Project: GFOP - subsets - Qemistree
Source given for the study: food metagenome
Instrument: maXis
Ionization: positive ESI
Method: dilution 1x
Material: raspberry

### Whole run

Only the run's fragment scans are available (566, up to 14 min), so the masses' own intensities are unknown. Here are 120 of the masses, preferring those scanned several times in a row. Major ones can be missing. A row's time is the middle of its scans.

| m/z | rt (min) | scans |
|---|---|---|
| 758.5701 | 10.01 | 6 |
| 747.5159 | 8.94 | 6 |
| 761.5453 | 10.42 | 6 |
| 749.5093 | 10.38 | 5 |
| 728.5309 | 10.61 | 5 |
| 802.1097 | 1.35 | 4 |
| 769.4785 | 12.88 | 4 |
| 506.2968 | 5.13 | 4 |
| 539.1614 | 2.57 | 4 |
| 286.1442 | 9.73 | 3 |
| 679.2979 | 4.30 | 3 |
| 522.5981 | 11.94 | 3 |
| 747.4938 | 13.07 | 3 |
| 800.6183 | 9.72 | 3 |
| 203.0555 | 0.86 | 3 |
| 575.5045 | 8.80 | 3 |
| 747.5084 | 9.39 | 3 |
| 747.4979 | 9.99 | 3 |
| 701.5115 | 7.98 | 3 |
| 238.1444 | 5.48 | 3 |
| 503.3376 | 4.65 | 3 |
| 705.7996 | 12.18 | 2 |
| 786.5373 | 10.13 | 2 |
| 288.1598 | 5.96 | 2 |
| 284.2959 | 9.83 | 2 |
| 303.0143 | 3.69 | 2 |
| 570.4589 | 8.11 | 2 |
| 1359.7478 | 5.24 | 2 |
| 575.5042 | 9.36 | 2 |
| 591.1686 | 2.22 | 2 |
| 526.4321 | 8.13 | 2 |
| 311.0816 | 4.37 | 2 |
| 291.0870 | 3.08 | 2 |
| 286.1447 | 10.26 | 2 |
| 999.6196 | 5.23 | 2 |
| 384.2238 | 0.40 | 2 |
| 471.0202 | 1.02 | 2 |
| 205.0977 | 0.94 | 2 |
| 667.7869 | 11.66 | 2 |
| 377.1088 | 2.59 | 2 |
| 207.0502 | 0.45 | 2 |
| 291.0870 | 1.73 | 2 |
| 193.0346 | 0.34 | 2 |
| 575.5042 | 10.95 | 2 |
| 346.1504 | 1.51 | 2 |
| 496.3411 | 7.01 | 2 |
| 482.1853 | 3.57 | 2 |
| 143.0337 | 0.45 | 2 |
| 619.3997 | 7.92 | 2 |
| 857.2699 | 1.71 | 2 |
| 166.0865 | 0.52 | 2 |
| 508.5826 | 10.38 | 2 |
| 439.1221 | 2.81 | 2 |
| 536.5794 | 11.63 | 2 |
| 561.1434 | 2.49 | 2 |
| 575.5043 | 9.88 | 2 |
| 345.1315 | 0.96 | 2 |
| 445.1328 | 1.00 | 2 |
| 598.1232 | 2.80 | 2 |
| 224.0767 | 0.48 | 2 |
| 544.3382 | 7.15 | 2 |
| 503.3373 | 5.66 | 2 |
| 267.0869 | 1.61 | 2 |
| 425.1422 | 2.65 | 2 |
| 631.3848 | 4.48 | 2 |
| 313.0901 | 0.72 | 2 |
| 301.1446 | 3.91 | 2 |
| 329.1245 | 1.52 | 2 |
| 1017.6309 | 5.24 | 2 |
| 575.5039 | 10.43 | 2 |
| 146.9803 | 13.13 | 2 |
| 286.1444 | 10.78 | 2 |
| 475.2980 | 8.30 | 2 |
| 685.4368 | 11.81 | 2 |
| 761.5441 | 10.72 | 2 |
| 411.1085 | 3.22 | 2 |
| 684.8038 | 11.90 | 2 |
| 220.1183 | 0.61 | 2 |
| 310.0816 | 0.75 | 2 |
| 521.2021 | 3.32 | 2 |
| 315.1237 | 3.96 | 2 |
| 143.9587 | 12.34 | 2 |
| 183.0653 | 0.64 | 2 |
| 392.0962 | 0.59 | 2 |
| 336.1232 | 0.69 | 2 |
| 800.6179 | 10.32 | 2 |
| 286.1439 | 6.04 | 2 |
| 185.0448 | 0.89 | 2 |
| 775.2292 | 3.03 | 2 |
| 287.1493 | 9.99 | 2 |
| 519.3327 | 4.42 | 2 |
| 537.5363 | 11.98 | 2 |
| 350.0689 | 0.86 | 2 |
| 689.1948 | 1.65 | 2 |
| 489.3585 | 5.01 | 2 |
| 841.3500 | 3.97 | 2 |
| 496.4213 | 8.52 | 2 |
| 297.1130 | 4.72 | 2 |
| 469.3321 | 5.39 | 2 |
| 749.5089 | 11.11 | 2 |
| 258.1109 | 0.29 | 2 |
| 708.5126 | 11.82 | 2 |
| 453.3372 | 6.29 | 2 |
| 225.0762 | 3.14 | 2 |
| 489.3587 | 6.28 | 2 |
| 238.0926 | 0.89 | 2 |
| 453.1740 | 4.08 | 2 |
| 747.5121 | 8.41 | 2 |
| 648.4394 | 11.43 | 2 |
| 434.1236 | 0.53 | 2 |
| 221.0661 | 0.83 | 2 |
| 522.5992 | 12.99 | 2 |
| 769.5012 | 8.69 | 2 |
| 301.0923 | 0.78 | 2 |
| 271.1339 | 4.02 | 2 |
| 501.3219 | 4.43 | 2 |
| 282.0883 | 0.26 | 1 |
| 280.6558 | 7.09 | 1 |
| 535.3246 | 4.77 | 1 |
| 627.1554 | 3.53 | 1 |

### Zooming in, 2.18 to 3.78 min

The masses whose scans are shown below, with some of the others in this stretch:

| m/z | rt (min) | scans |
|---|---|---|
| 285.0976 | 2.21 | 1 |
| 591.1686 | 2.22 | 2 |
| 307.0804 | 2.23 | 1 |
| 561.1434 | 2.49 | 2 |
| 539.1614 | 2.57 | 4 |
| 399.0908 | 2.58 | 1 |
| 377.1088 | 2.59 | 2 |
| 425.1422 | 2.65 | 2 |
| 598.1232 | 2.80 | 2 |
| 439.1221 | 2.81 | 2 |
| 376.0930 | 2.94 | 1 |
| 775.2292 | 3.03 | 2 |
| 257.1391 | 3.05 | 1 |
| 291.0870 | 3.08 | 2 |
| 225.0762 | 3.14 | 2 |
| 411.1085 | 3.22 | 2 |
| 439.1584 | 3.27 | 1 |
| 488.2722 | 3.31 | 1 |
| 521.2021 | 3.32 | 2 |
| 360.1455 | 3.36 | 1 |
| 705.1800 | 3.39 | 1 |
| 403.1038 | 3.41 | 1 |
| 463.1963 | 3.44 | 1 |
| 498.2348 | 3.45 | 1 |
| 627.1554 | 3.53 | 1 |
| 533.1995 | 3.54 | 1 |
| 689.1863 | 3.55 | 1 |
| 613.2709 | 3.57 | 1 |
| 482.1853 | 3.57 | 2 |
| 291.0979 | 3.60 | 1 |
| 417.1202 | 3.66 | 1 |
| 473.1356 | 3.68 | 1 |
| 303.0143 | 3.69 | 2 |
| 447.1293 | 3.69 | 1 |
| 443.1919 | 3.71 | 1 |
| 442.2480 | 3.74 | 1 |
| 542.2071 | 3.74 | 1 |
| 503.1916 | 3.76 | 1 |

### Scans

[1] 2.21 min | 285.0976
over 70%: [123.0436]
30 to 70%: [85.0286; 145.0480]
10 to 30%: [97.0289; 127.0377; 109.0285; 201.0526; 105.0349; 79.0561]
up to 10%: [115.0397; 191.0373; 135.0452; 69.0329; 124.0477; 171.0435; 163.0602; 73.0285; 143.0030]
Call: Neutral losses: C6H10O5 to 123.0436, C6H12O6 to 105.0349. Fragment formulas: 123.0436 C7H7O2+, 85.0286 C4H5O2+. [M+H]+ of C13H16O7; probably Benzoyl-beta-D-glucoside, O=C(OC1OC(CO)C(O)C(O)C1O)c1ccccc1 or a near isomer. Likely class: Organooxygen compounds.

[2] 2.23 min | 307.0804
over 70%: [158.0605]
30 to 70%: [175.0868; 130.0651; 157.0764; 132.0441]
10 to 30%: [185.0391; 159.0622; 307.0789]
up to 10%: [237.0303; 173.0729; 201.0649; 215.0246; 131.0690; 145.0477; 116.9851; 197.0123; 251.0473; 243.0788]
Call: Appears at about the same time as scan 1, and together they fit one molecule, C13H16O7, as [M+H]+ there and [M+Na]+ here. That would make the ion C13H16NaO7+.

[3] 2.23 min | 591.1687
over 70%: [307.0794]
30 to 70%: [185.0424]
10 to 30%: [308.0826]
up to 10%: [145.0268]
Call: Elutes with scan 1, and the two masses fit one molecule, C13H16O7, as [M+H]+ there and [2M+Na]+ here. So this ion is probably C26H32NaO14+.

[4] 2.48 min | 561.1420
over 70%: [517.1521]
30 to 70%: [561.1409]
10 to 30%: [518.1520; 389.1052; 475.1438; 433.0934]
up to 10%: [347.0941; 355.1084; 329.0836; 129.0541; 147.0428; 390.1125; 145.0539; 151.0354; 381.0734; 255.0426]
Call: Neutral losses: CO2 to 517.1521. Tentative composition C21H30NaO16+.

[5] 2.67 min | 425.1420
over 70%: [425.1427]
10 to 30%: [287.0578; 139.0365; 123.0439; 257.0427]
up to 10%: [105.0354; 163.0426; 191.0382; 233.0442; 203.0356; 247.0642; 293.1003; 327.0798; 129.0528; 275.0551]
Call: Neutral losses: C5H8O4 to 293.1003. Fragments with one fitting formula: 123.0439 C7H7O2+.

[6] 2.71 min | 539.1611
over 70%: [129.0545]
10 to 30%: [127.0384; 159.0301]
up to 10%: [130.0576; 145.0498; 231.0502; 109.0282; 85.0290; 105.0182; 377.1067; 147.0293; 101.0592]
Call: Ion C21H31O16+, likely [M+H]+ of C21H30O16; structure open.

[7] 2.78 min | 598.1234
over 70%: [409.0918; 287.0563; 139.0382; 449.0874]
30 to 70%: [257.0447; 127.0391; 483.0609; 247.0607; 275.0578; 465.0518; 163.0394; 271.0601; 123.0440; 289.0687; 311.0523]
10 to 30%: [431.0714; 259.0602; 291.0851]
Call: Fragments with one fitting formula: 127.0391 C6H7O3+, 123.0440 C7H7O2+.

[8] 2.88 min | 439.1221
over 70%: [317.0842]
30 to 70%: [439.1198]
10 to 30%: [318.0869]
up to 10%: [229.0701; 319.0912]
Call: Assigned ions: 317.0842 C11H18NaO9+, 229.0701 C10H13O6+. Tentatively O=C(OC1OC(COC2OCC(O)C(O)C2O)C(O)C(O)C1O)c1ccccc1 or a related isomer (C18H24O11, [M+Na]+).
Structure candidates for C18H24O11 [M+Na]+, most likely first: O=C(OC1OC(COC2OCC(O)C(O)C2O)C(O)C(O)C1O)c1ccccc1 (0.31); Paeonicluside, O=Cc1ccccc1OC1OC(COC2OCC(O)C(O)C2O)C(O)C(O)C1O (0.05); O=C(OC1OC(COC2OCC(O)(CO)C2O)C(O)C(O)C1O)c1ccccc1 (in silico) (0.04); something else (0.60)

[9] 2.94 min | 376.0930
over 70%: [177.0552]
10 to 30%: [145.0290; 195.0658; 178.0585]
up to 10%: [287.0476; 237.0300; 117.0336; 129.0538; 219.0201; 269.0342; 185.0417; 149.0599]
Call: Ranked ion formulas (unconfirmed): C20H14N3O5+, score 0.50.

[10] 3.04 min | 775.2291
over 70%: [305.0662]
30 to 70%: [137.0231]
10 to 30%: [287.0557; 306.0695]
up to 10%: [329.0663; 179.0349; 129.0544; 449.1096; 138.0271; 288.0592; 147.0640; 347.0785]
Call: Ion C33H43O21+, likely [M+H]+ of C33H42O21; structure open. Likely class: Flavonoids.

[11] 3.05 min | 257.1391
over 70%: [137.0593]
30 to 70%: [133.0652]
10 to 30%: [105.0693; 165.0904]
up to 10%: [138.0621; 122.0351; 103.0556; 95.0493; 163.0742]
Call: Fragments: 137.0593 C8H9O2+, 133.0652 C9H9O+. Ion C13H21O5+, likely [M+H]+ of C13H20O5; structure open.
Structure candidates for C13H20O5 [M+H]+, most likely first: 2-[4-(3-Hydroxypropyl)-2-methoxyphenoxy]-1,3-propanediol, COc1cc(CCCO)ccc1OC(CO)CO (0.50); something else (0.50)

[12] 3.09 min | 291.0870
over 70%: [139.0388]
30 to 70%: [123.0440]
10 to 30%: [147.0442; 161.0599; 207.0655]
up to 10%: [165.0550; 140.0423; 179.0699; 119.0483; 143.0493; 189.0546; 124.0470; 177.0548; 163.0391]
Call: Fragments: 207.0655 C11H11O4+, 165.0550 C9H9O3+, 161.0599 C10H9O2+, 147.0442 C9H7O2+, 139.0388 C7H7O3+, 123.0440 C7H7O2+. [M+H]+, C15H14O6, Oc1cc(O)c2c(c1)OC(c1ccc(O)c(O)c1)C(O)C2, epicatechin [level 2] Ambiguous: 3`,4,4`,5,7-Pentahydroxyflavan (Oc1cc(O)c2c(c1)OC(c1ccc(O)c(O)c1)CC2O) fits too.

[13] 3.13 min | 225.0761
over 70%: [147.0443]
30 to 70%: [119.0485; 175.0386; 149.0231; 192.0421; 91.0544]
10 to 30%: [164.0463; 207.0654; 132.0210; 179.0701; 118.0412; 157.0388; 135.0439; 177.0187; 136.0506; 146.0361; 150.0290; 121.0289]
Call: Neutral losses: H2O to 207.0654, CH2O2 to 179.0701. Assigned product ions: 207.0654 C11H11O4+, 175.0386 C10H7O3+, 149.0231 C8H5O3+, 147.0443 C9H7O2+, 119.0485 C8H7O+, 91.0544 C7H7+. [M+H]+ of C11H12O5; best candidate, uncertain: Sinapic acid, COc1cc(C=CC(=O)O)cc(OC)c1O.
Structure candidates for C11H12O5 [M+H]+, most likely first: Sinapic acid, COc1cc(C=CC(=O)O)cc(OC)c1O (0.56); 3-(3-hydroxy-4,5-dimethoxyphenyl)prop-2-enoic acid, COc1cc(C=CC(=O)O)cc(O)c1OC (0.08); something else (0.36)

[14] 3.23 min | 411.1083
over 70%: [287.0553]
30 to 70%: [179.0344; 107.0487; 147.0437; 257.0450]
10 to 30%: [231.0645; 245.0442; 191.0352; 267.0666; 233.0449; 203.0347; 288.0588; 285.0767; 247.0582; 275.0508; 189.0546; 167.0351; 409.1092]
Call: Fragment formulas: 287.0553 C15H11O6+, 179.0344 C9H7O4+. Ion C22H19O8+, likely [M+H]+ of C22H18O8; structure open.

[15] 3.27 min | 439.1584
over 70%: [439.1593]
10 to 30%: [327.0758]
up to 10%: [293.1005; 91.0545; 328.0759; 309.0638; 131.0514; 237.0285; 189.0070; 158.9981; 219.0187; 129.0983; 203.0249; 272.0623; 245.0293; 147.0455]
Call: Neutral losses: C6H10O4 to 293.1005. Tentative composition C19H28NaO10+. This scan alone may not settle the call.

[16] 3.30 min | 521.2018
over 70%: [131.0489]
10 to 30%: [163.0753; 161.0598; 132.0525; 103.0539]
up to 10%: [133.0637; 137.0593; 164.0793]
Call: Composition C26H33O11+; not identified further.

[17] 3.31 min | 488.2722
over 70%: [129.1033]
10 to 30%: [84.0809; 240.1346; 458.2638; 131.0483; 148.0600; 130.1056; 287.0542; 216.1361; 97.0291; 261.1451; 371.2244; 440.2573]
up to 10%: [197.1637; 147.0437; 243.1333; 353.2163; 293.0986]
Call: Tentative composition C21H38N5O8+. The call may need more than this one scan.

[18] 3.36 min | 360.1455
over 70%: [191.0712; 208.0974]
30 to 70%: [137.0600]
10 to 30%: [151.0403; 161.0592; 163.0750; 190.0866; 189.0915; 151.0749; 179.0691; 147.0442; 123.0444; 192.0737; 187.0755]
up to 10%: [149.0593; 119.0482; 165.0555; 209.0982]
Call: Ion C19H22NO6+, likely [M+H]+ of C19H21NO6; structure open. This scan alone may not settle the call.
Structure candidates for C19H21NO6 [M+H]+, most likely first: Oc1ccc(C2Oc3cc(O)c(C4CCCN4)c(O)c3CC2O)cc1O (in silico) (0.09); Oc1ccc(C2Oc3c(c(O)cc(O)c3C3CCCN3)CC2O)cc1O (in silico) (0.03); something else (0.88)

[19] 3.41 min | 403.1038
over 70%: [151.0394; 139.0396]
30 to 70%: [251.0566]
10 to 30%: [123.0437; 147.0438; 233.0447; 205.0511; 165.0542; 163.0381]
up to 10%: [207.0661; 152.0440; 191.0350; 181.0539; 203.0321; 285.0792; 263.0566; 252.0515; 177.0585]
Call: Fragments with one fitting formula: 139.0396 C7H7O3+, 123.0437 C7H7O2+.

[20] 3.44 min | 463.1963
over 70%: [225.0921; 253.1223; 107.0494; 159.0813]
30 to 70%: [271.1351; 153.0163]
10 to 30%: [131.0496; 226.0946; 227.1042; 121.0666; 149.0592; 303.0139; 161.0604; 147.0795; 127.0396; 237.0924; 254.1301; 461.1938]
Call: Fragments with one fitting formula: 127.0396 C6H7O3+, 107.0494 C7H7O+.

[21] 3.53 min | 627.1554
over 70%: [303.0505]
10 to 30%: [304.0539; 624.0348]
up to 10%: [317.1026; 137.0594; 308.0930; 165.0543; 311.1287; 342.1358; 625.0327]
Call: Assigned product ions: 317.1026 C17H17O6+, 303.0505 C15H11O7+, 165.0543 C9H9O3+, 137.0594 C8H9O2+. Composition C27H31O17+; not identified further. Likely class: Flavonoids.
Structure candidates, most likely first: Delphinidin 3,5-diglucoside, OCC1OC(Oc2cc3c(OC4OC(CO)C(O)C(O)C4O)cc(O)cc3[o+]c2-c2cc(O)c(O)c(O)c2)C(O)C(O)C1O as [M]+ (0.17); q-Gal-glu, O=c1c(OC2OC(CO)C(O)C(O)C2O)c(-c2ccc(O)c(O)c2)oc2cc(OC3OC(CO)C(O)C(O)C3O)cc(O)c12 as [M+H]+ (0.08); something else (0.75)

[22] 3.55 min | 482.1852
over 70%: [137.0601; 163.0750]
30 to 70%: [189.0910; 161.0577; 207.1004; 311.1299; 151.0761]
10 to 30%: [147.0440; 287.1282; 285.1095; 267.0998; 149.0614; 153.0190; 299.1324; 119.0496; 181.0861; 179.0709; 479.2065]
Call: Fragment formulas: 189.0910 C12H13O2+, 163.0750 C10H11O2+, 151.0761 C9H11O2+, 137.0601 C8H9O2+. Ion C23H32NO8S+, likely [M+H]+ of C23H31NO8S; structure open.
Structure candidates for C23H31NO8S [M+H]+, most likely first: COc1cc(C(SCC(N)C(=O)O)C(CO)Oc2ccc(CCCO)cc2OC)ccc1O (in silico) (0.18); something else (0.82)

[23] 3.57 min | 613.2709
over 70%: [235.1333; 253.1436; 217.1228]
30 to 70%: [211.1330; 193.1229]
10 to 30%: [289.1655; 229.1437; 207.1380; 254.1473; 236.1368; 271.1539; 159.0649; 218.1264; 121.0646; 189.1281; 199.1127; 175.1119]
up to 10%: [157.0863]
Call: Fragment formulas: 253.1436 C14H21O4+, 235.1333 C14H19O3+. Composition C26H45O16+; not identified further.

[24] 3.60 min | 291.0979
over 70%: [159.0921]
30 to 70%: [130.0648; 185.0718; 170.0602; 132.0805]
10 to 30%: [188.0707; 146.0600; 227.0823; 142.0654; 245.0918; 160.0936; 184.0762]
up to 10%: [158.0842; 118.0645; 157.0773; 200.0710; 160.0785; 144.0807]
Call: Neutral losses: CH2O2 to 245.0918, CH2O2 + H2O to 227.0823. Fragments: 185.0718 C11H9N2O+, 170.0602 C11H8NO+, 159.0921 C10H11N2+, 130.0648 C9H8N+. [M+H]+ of C14H14N2O5; best candidate, uncertain: Malonyltryptophan, O=C(O)CC(=O)NC(Cc1c[nH]c2ccccc12)C(=O)O.
Structure candidates for C14H14N2O5 [M+H]+, most likely first: Malonyltryptophan, O=C(O)CC(=O)NC(Cc1c[nH]c2ccccc12)C(=O)O (0.67); something else (0.33)

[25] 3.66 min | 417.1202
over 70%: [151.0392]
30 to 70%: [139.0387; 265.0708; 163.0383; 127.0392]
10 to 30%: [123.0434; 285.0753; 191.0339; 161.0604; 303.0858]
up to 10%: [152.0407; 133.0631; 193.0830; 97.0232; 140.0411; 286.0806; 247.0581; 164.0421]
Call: Fragments: 265.0708 C13H13O6+, 163.0383 C9H7O3+, 151.0392 C8H7O3+, 139.0387 C7H7O3+. Tentative composition C21H21O9+.

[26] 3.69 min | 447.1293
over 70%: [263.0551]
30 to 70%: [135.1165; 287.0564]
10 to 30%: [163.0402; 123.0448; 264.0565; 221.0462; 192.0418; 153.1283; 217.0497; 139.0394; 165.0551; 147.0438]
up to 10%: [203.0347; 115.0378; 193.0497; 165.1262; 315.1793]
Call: Tentative composition C22H23O10+.

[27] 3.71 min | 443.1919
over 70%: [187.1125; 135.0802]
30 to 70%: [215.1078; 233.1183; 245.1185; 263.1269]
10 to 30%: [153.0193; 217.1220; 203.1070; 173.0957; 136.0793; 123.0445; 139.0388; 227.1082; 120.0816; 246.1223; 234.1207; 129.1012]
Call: Neutral losses: C6H12O6 to 263.1269. Fragments with one fitting formula: 139.0388 C7H7O3+, 135.0802 C9H11O+, 123.0445 C7H7O2+.

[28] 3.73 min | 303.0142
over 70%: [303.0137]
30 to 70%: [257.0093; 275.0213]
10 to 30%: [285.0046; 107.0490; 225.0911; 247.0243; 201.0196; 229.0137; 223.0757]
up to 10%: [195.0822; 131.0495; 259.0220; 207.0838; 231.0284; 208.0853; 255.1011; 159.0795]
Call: Neutral losses: CH2O2 to 257.0093, C2H2O3 to 229.0137.

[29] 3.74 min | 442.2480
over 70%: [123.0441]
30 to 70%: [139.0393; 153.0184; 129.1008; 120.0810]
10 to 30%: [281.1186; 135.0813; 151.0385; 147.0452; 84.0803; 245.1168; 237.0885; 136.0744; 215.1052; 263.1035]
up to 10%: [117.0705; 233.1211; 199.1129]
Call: Fragments with one fitting formula: 139.0393 C7H7O3+, 123.0441 C7H7O2+, 120.0810 C8H10N+, 117.0705 C9H9+, 84.0803 C5H10N+.

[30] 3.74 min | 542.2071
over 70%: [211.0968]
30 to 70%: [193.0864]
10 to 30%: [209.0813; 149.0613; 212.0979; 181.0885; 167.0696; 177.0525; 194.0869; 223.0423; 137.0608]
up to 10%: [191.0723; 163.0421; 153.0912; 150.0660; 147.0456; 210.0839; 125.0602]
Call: Ion C25H36NO10S+, likely [M+H]+ of C25H35NO10S; structure open.
Structure candidates for C25H35NO10S [M+H]+, most likely first: COc1cc(C(SCC(N)C(=O)O)C(CO)Oc2c(OC)cc(CCCO)cc2OC)cc(OC)c1O (in silico) (0.17); something else (0.83)

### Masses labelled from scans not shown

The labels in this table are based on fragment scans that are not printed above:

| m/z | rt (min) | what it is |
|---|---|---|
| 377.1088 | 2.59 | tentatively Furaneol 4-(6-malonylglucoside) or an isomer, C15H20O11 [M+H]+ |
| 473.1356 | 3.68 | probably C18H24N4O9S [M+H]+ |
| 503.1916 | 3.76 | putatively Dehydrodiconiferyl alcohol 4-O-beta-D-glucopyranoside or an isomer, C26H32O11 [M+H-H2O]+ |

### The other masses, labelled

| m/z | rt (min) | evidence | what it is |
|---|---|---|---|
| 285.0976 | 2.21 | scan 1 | likely Benzoyl-beta-D-glucoside or an isomer, C13H16O7 [M+H]+ |
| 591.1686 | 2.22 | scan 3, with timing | probably [2M+Na]+ of the molecule that gives 285.0976 (likely Benzoyl-beta-D-glucoside or an isomer) |
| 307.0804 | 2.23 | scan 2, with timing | probably [M+Na]+ of the molecule that gives 285.0976 (likely Benzoyl-beta-D-glucoside or an isomer) |
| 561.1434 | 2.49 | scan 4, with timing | probably [M+Na]+ of the molecule that gives 539.1614 (C21H30O16) |
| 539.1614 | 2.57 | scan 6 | probably C21H30O16 [M+H]+ |
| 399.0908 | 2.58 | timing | probably [M+Na]+ of the molecule that gives 377.1088 (tentatively Furaneol 4-(6-malonylglucoside) or an isomer) |
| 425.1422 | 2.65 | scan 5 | unknown |
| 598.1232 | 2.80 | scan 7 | unknown |
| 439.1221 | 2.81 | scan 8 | tentatively O=C(OC1OC(COC2OCC(O)C(O)C2O)C(O)C(O)C1O)c1ccccc1 or an isomer, C18H24O11 [M+Na]+ |
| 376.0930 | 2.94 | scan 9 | unknown |
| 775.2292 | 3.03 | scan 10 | probably C33H42O21 [M+H]+ |
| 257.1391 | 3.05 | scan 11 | probably C13H20O5 [M+H]+ |
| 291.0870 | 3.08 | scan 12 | putatively epicatechin or an isomer, C15H14O6 [M+H]+ |
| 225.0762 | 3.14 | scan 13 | tentatively Sinapic acid, C11H12O5 [M+H]+ |
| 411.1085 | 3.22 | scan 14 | probably C22H18O8 [M+H]+ |
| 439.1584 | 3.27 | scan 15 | tentatively C19H28NaO10+ |
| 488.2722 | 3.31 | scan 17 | tentatively C21H38N5O8+ |
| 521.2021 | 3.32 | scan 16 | C26H33O11+ |
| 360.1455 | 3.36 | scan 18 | probably C19H21NO6 [M+H]+ |
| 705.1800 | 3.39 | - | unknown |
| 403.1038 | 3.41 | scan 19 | unknown |
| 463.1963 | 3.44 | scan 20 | unknown |
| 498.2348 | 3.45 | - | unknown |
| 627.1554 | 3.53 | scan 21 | C27H31O17+ |
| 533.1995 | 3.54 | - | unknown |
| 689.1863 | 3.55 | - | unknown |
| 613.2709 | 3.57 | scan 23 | C26H45O16+ |
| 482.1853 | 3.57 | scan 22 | probably C23H31NO8S [M+H]+ |
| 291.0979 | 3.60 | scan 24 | tentatively Malonyltryptophan, C14H14N2O5 [M+H]+ |
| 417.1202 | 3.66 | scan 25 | tentatively C21H21O9+ |
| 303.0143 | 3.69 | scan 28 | unknown |
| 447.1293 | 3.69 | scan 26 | tentatively C22H23O10+ |
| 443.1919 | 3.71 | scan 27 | unknown |
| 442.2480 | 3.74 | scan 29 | unknown |
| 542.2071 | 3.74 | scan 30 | probably C25H35NO10S [M+H]+ |

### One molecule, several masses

- At 2.21 min, 3 masses probably come from one molecule, likely Benzoyl-beta-D-glucoside or an isomer (C13H16O7): 285.0976 [M+H]+, 307.0804 [M+Na]+ and 591.1686 [2M+Na]+.
- At 2.57 min, 2 masses probably come from one molecule, C21H30O16: 539.1614 [M+H]+ and 561.1434 [M+Na]+.
- At 2.59 min, 2 masses probably come from one molecule, tentatively Furaneol 4-(6-malonylglucoside) or an isomer (C15H20O11): 377.1088 [M+H]+ and 399.0908 [M+Na]+.